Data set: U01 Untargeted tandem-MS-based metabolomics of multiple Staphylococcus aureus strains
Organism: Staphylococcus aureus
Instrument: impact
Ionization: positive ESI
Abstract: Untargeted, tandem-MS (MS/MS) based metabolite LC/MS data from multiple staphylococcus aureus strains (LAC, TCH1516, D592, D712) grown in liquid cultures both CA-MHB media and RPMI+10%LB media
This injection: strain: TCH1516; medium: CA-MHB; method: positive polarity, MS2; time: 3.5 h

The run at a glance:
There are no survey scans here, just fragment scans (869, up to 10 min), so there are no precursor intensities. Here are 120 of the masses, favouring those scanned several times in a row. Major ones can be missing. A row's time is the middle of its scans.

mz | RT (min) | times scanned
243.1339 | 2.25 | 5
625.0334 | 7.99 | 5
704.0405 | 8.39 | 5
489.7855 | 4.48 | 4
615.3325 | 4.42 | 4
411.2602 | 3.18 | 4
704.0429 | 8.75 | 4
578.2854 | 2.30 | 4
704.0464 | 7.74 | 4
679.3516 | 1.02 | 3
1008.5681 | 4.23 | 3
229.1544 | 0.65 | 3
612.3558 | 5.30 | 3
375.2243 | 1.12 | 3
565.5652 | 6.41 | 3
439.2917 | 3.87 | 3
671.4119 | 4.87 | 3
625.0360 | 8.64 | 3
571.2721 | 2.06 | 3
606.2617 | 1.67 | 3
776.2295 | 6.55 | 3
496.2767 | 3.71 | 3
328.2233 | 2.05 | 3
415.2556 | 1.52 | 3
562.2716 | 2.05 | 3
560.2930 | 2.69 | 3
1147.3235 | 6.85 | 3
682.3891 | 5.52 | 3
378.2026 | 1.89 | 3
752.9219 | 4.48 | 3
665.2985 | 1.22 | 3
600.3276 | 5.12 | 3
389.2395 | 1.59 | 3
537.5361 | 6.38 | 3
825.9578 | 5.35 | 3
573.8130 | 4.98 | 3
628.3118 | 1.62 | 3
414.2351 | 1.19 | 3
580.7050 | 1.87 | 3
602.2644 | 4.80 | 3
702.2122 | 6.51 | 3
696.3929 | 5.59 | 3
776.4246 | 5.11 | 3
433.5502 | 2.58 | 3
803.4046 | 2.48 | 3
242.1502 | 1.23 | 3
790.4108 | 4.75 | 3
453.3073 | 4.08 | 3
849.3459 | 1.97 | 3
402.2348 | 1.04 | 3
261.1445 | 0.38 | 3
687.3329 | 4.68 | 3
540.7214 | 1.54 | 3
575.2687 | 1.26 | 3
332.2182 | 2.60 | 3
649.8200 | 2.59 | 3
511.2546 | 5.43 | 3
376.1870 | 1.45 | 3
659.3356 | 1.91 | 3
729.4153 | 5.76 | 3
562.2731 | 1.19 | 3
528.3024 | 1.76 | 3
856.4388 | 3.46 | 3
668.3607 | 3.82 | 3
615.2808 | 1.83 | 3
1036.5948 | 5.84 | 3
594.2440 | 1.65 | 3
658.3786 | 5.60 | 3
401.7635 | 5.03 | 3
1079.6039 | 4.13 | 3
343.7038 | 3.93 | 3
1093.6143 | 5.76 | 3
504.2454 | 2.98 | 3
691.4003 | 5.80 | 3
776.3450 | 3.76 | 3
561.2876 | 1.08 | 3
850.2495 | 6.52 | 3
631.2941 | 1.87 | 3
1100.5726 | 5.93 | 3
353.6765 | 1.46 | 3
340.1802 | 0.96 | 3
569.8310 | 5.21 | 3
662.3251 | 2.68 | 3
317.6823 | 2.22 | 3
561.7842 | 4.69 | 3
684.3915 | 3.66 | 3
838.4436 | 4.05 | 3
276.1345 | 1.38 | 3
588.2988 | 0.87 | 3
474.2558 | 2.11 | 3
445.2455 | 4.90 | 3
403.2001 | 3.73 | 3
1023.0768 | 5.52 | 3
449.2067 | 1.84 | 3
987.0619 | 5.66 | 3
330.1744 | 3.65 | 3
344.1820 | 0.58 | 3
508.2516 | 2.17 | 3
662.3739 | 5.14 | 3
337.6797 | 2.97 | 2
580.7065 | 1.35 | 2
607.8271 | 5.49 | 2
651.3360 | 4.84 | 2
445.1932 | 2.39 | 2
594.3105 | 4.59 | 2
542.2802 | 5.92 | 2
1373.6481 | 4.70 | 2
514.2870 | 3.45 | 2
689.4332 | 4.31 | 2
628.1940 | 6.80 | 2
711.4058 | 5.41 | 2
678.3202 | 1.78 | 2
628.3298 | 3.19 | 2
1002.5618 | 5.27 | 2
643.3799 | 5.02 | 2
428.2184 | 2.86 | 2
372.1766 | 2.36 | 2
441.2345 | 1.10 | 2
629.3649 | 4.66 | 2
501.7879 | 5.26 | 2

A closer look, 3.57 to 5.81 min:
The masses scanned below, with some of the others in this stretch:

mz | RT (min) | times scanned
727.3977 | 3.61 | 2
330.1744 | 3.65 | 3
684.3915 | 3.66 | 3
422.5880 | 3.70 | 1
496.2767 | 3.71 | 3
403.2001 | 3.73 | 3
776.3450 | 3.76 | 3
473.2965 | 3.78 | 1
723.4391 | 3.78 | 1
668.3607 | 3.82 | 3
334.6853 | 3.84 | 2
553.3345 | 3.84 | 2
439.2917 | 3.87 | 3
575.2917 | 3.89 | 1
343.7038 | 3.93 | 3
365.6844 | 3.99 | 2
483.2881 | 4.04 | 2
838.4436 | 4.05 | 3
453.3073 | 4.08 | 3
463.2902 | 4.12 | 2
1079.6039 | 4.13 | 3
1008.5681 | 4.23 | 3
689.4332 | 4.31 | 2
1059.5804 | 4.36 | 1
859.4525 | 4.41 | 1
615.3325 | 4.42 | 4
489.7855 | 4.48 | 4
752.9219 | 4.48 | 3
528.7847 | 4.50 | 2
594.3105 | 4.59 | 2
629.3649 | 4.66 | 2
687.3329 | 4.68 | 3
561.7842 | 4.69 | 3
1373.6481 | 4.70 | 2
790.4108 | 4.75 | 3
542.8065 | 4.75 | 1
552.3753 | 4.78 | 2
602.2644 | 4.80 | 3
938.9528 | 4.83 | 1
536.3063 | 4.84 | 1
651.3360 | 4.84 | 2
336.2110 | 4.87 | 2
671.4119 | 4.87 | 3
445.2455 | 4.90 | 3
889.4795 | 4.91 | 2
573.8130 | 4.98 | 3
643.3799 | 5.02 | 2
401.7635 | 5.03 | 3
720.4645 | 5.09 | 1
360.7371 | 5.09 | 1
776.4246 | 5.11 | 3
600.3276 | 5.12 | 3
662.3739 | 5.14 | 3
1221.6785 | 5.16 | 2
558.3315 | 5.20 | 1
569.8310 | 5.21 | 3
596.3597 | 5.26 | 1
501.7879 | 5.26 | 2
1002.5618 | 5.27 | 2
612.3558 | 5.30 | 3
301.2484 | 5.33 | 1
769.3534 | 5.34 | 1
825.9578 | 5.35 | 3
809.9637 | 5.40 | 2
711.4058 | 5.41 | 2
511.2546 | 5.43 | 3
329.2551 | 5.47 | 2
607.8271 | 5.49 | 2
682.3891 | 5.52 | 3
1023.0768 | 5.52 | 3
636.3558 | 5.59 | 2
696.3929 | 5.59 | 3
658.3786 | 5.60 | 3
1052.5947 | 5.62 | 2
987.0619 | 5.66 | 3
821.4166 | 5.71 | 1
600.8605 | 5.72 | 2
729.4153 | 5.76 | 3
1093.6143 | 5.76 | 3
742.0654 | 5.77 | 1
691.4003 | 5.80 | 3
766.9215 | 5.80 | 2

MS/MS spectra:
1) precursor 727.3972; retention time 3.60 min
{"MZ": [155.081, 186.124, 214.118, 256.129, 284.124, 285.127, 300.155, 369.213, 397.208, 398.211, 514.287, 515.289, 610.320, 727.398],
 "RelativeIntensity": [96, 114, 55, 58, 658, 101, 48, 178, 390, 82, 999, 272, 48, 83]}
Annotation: C32H55N8O11+; most likely C32H54N8O11 as [M+H]+. No structure assigned. Estimated probability 0.92. Likely class: Carboxylic acids and derivatives.
Possible structures for C32H54N8O11 [M+H]+ (probability):
CCC(C)C(NC(=O)C(CCC(=O)O)NC(=O)CNC(=O)C1CCCN1C(=O)C(NC(=O)C(N)CC(N)=O)C(C)C)C(=O)NC(C(=O)O)C(C)C (in silico): 8%
CC(C)CC(NC(=O)C(CCC(=O)O)NC(=O)CNC(=O)C1CCCN1C(=O)C(NC(=O)C(N)CC(N)=O)C(C)C)C(=O)NC(C(=O)O)C(C)C (in silico): 3%
something else: 89%

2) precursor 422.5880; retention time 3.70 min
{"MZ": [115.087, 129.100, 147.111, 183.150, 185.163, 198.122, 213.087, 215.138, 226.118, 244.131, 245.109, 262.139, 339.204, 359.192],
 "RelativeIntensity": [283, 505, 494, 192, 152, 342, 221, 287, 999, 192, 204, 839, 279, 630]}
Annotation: Low-mass fragments fit 147.111 C6H15N2O2+, 115.087 C5H11N2O+.

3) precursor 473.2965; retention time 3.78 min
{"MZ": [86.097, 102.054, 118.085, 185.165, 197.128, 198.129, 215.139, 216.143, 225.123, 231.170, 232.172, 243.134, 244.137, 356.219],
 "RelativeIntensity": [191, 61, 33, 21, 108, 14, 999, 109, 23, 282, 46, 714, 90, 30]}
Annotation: Ion formula C22H41N4O7+; adduct and structure open. Estimated probability 0.94.

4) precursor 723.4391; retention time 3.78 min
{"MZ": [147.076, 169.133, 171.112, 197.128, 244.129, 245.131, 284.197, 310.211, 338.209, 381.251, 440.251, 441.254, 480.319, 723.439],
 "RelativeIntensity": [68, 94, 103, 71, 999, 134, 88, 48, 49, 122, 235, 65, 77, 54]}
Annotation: C34H59N8O9+; most likely C34H58N8O9 as [M+H]+. No structure assigned. Estimated probability 0.94.

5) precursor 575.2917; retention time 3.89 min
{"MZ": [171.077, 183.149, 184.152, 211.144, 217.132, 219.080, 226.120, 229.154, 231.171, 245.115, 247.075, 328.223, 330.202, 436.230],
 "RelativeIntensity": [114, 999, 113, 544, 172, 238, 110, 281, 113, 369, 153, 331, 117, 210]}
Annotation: Ion formula probably C25H44N5O8S+. What was isolated is the M+1 isotope of that ion. Estimated probability 0.59.

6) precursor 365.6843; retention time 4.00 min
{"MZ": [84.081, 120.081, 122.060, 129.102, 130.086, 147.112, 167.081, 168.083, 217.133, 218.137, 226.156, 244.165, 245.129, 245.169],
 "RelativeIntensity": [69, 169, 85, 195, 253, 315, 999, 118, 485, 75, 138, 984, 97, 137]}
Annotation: Low-mass fragments fit 120.081 C8H10N+, 84.081 C5H10N+. Possible markers: 120.081 (phenylalanine immonium).

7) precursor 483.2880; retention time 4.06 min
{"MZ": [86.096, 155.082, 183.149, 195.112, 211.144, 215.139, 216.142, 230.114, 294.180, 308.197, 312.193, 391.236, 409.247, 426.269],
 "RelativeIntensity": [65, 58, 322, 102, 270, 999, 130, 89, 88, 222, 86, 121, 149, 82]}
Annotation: Low-mass fragments fit 86.096 C5H12N+. Ranked ion formulas (unconfirmed): C25H43N2O5S+, score 0.12.

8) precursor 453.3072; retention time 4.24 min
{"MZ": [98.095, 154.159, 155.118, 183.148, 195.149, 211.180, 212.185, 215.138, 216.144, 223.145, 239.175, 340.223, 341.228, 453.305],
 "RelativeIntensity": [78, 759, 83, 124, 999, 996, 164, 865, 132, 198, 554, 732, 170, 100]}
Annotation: C23H41N4O5+; most likely C23H40N4O5 as [M+H]+. No structure assigned. Estimated probability 0.76.

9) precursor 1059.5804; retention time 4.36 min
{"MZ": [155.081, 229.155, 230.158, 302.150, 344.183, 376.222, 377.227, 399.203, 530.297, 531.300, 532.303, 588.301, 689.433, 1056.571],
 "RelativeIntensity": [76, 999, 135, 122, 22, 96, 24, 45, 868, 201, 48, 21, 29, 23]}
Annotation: Ion formula C54H79N10O12+; adduct and structure open.

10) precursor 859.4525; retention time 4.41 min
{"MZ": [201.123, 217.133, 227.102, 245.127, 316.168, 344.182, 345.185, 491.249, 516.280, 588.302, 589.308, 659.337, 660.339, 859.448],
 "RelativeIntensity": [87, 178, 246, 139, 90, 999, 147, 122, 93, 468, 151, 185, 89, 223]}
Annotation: C41H63N8O12+; most likely C41H62N8O12 as [M+H]+. No structure assigned. Estimated probability 0.83.

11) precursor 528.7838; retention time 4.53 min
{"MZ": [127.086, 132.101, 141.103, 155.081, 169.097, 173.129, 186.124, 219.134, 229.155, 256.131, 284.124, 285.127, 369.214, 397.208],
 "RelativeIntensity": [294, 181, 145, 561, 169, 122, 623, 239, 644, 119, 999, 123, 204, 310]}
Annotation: Low-mass fragments fit 141.103 C7H13N2O+.

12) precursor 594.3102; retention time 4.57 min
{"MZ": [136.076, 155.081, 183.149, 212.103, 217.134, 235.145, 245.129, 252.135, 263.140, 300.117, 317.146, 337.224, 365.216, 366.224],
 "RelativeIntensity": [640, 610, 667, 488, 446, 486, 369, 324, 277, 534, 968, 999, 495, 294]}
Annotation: Low-mass fragments fit 136.076 C8H10NO+. Possible markers: 136.076 (tyrosine immonium).

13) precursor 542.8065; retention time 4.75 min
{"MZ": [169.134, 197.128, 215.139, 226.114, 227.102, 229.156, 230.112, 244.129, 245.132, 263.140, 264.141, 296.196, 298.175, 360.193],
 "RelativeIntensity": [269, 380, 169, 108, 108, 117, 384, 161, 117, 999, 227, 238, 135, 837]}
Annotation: Low-mass fragments fit 169.134 C9H17N2O+.

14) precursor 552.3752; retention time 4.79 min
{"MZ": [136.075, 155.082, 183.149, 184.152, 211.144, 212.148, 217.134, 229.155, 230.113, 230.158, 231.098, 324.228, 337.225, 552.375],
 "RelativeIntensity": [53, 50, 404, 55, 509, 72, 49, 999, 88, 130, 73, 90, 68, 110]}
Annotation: C28H50N5O6+; most likely C28H49N5O6 as [M+H]+. No structure assigned. Estimated probability 0.90.
Possible structures for C28H49N5O6 [M+H]+ (probability):
CC(C)CC(N)C(=O)N1CCCC1C(=O)NC(CC(C)C)C(=O)N1CCCC1C(=O)NC(CC(C)C)C(=O)O: 11%
CCC(C)C(N)C(=O)N1CCCC1C(=O)NC(C(=O)N1CCCC1C(=O)NC(C(=O)O)C(C)CC)C(C)CC (in silico): 4%
something else: 85%

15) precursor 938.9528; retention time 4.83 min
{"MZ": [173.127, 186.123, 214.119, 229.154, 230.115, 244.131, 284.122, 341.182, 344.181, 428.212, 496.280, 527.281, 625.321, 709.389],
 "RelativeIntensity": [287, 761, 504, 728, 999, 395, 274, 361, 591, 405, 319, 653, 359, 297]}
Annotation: Not annotated.

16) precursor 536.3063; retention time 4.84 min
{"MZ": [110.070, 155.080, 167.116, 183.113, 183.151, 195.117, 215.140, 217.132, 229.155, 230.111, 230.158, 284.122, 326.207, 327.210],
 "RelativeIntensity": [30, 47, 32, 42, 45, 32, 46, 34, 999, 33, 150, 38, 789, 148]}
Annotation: C26H42N5O7+; most likely C26H41N5O7 as [M+H]+. No structure assigned. Estimated probability 0.96. Likely class: Polypeptides.
Possible structures for C26H41N5O7 [M+H]+ (probability):
CCC(C)C(NC(=O)C1CCCN1C(=O)C1CCCN1C(=O)C(NC(=O)C1CCC(=O)N1)C(C)C)C(=O)O (in silico): 10%
CC(C)CC(NC(=O)C1CCCN1C(=O)C1CCCN1C(=O)C(NC(=O)C1CCC(=O)N1)C(C)C)C(=O)O (in silico): 6%
something else: 84%

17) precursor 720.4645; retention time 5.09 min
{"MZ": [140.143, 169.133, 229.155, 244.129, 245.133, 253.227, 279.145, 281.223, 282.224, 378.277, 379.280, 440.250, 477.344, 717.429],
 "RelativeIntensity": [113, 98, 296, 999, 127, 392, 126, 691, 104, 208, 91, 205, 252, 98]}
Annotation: Low-mass fragments fit 140.143 C9H18N+.

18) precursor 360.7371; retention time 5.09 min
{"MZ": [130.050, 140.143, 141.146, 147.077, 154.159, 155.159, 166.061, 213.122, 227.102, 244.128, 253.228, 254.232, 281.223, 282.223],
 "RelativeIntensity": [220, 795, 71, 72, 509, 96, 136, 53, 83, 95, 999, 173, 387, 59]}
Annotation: Low-mass fragments fit 154.159 C10H20N+, 140.143 C9H18N+.

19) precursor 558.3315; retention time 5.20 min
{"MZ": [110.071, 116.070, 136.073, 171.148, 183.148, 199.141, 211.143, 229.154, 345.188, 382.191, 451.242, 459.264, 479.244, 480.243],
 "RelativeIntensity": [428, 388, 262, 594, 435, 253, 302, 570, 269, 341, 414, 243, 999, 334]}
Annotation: Low-mass fragments fit 116.070 C5H10NO2+.

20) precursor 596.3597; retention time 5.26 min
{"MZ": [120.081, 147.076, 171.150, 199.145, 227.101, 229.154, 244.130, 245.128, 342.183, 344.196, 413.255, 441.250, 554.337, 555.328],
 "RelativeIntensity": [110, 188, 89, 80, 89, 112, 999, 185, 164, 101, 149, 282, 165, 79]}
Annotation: Low-mass fragments fit 120.081 C8H10N+.

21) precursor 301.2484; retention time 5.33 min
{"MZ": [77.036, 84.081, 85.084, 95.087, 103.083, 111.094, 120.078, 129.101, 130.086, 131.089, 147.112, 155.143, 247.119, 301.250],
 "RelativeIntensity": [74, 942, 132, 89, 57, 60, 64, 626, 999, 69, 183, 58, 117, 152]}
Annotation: Tentatively Lys-C10:0, CCCCCCCCCC(=O)NC(CCCCN)C(=O)O (C16H32N2O3, [M+H]+). Estimated probability 0.63. Likely class: Carboxylic acids and derivatives.
Possible structures for C16H32N2O3 [M+H]+ (probability):
Lys-C10:0, CCCCCCCCCC(=O)NC(CCCCN)C(=O)O: 63%
something else: 37%

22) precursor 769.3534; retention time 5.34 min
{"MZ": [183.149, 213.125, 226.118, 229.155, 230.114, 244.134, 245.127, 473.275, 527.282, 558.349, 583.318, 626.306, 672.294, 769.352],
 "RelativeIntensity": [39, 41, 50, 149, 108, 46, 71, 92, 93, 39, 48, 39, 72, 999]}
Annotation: C39H50N6NaO9+; most likely C39H50N6O9 as [M+Na]+. No structure assigned. Estimated probability 0.89. Likely class: Polypeptides. Another ion of the same compound would help confirm this.

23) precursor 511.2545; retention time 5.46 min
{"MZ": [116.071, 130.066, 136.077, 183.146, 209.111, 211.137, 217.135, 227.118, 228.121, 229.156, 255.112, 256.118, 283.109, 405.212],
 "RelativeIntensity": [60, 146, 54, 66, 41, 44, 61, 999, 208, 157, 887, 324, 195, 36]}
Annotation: C27H35N4O6+; most likely C27H34N4O6 as [M+H]+. No structure assigned. Estimated probability 0.92.

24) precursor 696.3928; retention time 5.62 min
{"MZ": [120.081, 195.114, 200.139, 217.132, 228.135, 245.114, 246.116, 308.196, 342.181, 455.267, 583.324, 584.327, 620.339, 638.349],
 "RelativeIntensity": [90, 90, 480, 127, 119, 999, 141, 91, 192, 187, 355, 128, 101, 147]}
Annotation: Low-mass fragments fit 120.081 C8H10N+.

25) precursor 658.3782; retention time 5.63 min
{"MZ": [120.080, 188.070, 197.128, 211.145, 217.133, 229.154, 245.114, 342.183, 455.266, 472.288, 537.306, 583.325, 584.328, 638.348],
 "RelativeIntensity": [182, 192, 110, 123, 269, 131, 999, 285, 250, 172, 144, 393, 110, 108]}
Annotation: Low-mass fragments fit 120.080 C8H10N+. Possible markers: 120.080 (phenylalanine immonium).

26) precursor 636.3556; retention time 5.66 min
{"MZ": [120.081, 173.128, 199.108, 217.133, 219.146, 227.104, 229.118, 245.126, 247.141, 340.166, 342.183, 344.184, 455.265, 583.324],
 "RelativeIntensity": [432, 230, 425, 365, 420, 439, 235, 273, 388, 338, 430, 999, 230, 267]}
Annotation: Low-mass fragments fit 120.081 C8H10N+. Possible markers: 120.081 (phenylalanine immonium).

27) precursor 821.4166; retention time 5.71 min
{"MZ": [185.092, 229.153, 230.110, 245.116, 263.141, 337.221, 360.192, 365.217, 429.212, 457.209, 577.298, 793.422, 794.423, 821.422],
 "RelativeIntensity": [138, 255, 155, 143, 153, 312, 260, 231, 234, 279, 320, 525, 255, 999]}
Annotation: Losses from the precursor: CO to 793.422. C41H57N8O10+; most likely C41H56N8O10 as [M+H]+. No structure assigned. A better scan would help confirm this. Estimated probability 0.74.

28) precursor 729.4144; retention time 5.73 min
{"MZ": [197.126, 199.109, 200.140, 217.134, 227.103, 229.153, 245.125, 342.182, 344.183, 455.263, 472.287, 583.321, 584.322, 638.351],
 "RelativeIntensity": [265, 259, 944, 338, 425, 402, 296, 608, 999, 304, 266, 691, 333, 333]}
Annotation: Losses from the precursor: C3H9NO2 to 638.351.

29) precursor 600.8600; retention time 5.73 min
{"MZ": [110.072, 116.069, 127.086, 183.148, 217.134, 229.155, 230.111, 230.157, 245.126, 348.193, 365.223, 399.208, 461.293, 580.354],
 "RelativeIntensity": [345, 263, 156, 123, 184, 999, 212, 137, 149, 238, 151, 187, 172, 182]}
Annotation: Low-mass fragments fit 116.069 C5H10NO2+.

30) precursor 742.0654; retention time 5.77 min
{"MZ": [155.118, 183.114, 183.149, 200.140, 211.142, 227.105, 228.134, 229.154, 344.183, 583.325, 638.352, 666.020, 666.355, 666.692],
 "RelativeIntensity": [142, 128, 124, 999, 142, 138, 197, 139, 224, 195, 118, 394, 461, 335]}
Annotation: Low-mass fragments fit 155.118 C8H15N2O+.

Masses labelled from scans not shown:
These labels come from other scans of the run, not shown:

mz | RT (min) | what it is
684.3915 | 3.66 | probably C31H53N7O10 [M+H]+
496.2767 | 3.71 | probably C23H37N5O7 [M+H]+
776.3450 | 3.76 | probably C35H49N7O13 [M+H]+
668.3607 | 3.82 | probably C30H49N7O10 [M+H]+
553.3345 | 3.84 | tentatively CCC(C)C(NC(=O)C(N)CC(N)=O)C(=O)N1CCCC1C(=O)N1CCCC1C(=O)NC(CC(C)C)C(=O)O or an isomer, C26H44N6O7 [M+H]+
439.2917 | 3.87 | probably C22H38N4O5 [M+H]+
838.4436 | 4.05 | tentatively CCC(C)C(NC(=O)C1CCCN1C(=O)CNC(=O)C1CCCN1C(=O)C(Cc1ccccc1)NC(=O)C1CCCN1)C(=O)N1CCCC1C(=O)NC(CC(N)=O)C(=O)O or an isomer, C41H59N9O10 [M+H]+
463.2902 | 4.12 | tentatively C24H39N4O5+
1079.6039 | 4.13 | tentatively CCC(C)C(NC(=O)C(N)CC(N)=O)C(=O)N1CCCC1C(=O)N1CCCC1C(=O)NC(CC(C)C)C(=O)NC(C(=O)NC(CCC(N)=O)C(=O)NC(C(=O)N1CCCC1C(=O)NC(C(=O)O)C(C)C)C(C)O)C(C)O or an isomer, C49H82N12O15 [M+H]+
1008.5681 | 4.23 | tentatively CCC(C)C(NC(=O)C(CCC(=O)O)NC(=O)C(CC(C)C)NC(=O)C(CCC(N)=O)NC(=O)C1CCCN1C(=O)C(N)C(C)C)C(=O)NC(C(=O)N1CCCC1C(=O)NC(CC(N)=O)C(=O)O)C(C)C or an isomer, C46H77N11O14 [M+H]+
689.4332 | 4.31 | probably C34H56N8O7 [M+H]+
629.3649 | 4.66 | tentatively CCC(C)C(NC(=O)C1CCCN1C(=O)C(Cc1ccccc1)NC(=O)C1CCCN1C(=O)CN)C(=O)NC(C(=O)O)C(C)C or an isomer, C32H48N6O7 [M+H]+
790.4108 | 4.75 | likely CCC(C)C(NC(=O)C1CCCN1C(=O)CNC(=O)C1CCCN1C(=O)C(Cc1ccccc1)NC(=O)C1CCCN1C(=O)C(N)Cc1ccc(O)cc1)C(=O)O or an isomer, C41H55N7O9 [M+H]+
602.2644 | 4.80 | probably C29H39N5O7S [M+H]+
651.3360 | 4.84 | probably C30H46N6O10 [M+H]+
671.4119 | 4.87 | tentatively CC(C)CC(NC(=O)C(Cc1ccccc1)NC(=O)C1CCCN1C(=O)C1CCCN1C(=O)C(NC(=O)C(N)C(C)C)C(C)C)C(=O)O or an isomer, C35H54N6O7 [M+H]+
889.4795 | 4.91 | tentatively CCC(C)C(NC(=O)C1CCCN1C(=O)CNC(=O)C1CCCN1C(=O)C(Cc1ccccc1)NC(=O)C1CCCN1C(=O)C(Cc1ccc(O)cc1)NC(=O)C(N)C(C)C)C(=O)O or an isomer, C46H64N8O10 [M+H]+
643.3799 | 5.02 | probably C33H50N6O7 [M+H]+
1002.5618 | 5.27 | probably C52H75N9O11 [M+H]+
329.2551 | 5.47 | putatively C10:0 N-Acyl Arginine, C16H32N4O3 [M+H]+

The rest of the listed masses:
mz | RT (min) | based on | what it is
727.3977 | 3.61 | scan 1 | probably C32H54N8O11 [M+H]+
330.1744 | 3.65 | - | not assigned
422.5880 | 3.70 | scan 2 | not assigned
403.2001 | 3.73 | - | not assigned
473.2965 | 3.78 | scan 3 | C22H41N4O7+
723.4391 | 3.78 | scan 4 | probably C34H58N8O9 [M+H]+
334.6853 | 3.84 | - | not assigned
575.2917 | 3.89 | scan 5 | perhaps an isotope peak of C25H44N5O8S+
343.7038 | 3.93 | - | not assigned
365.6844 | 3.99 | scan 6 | not assigned
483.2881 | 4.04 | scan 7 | not assigned
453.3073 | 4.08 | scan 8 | probably C23H40N4O5 [M+H]+
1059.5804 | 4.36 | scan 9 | probably C54H79N10O12+
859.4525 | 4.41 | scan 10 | probably C41H62N8O12 [M+H]+
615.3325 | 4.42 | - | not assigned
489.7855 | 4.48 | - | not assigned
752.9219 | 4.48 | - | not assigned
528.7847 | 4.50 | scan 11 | not assigned
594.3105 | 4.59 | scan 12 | not assigned
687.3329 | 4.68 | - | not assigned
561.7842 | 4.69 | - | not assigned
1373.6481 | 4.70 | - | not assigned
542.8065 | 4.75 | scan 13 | not assigned
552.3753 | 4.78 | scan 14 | probably C28H49N5O6 [M+H]+
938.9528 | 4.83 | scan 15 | not assigned
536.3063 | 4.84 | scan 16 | probably C26H41N5O7 [M+H]+
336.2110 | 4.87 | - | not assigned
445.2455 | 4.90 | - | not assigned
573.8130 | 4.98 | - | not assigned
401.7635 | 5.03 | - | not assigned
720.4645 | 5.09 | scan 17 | not assigned
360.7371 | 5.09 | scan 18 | not assigned
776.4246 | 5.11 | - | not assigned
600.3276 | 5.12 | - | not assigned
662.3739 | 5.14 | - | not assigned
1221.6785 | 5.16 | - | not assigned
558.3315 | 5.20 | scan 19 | not assigned
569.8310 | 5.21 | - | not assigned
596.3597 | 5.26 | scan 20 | not assigned
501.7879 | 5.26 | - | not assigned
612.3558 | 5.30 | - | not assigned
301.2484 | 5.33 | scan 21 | tentatively Lys-C10:0, C16H32N2O3 [M+H]+
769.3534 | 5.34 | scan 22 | probably C39H50N6O9 [M+Na]+
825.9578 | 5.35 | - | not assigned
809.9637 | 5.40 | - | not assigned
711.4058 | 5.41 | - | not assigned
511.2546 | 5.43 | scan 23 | probably C27H34N4O6 [M+H]+
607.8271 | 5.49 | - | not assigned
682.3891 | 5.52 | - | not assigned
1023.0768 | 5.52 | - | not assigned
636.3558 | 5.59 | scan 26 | not assigned
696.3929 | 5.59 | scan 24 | not assigned
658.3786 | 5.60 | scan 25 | not assigned
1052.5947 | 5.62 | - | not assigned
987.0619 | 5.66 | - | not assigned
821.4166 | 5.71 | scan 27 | probably C41H56N8O10 [M+H]+
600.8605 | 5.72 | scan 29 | not assigned
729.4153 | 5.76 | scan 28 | not assigned
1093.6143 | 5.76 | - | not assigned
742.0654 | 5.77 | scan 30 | not assigned
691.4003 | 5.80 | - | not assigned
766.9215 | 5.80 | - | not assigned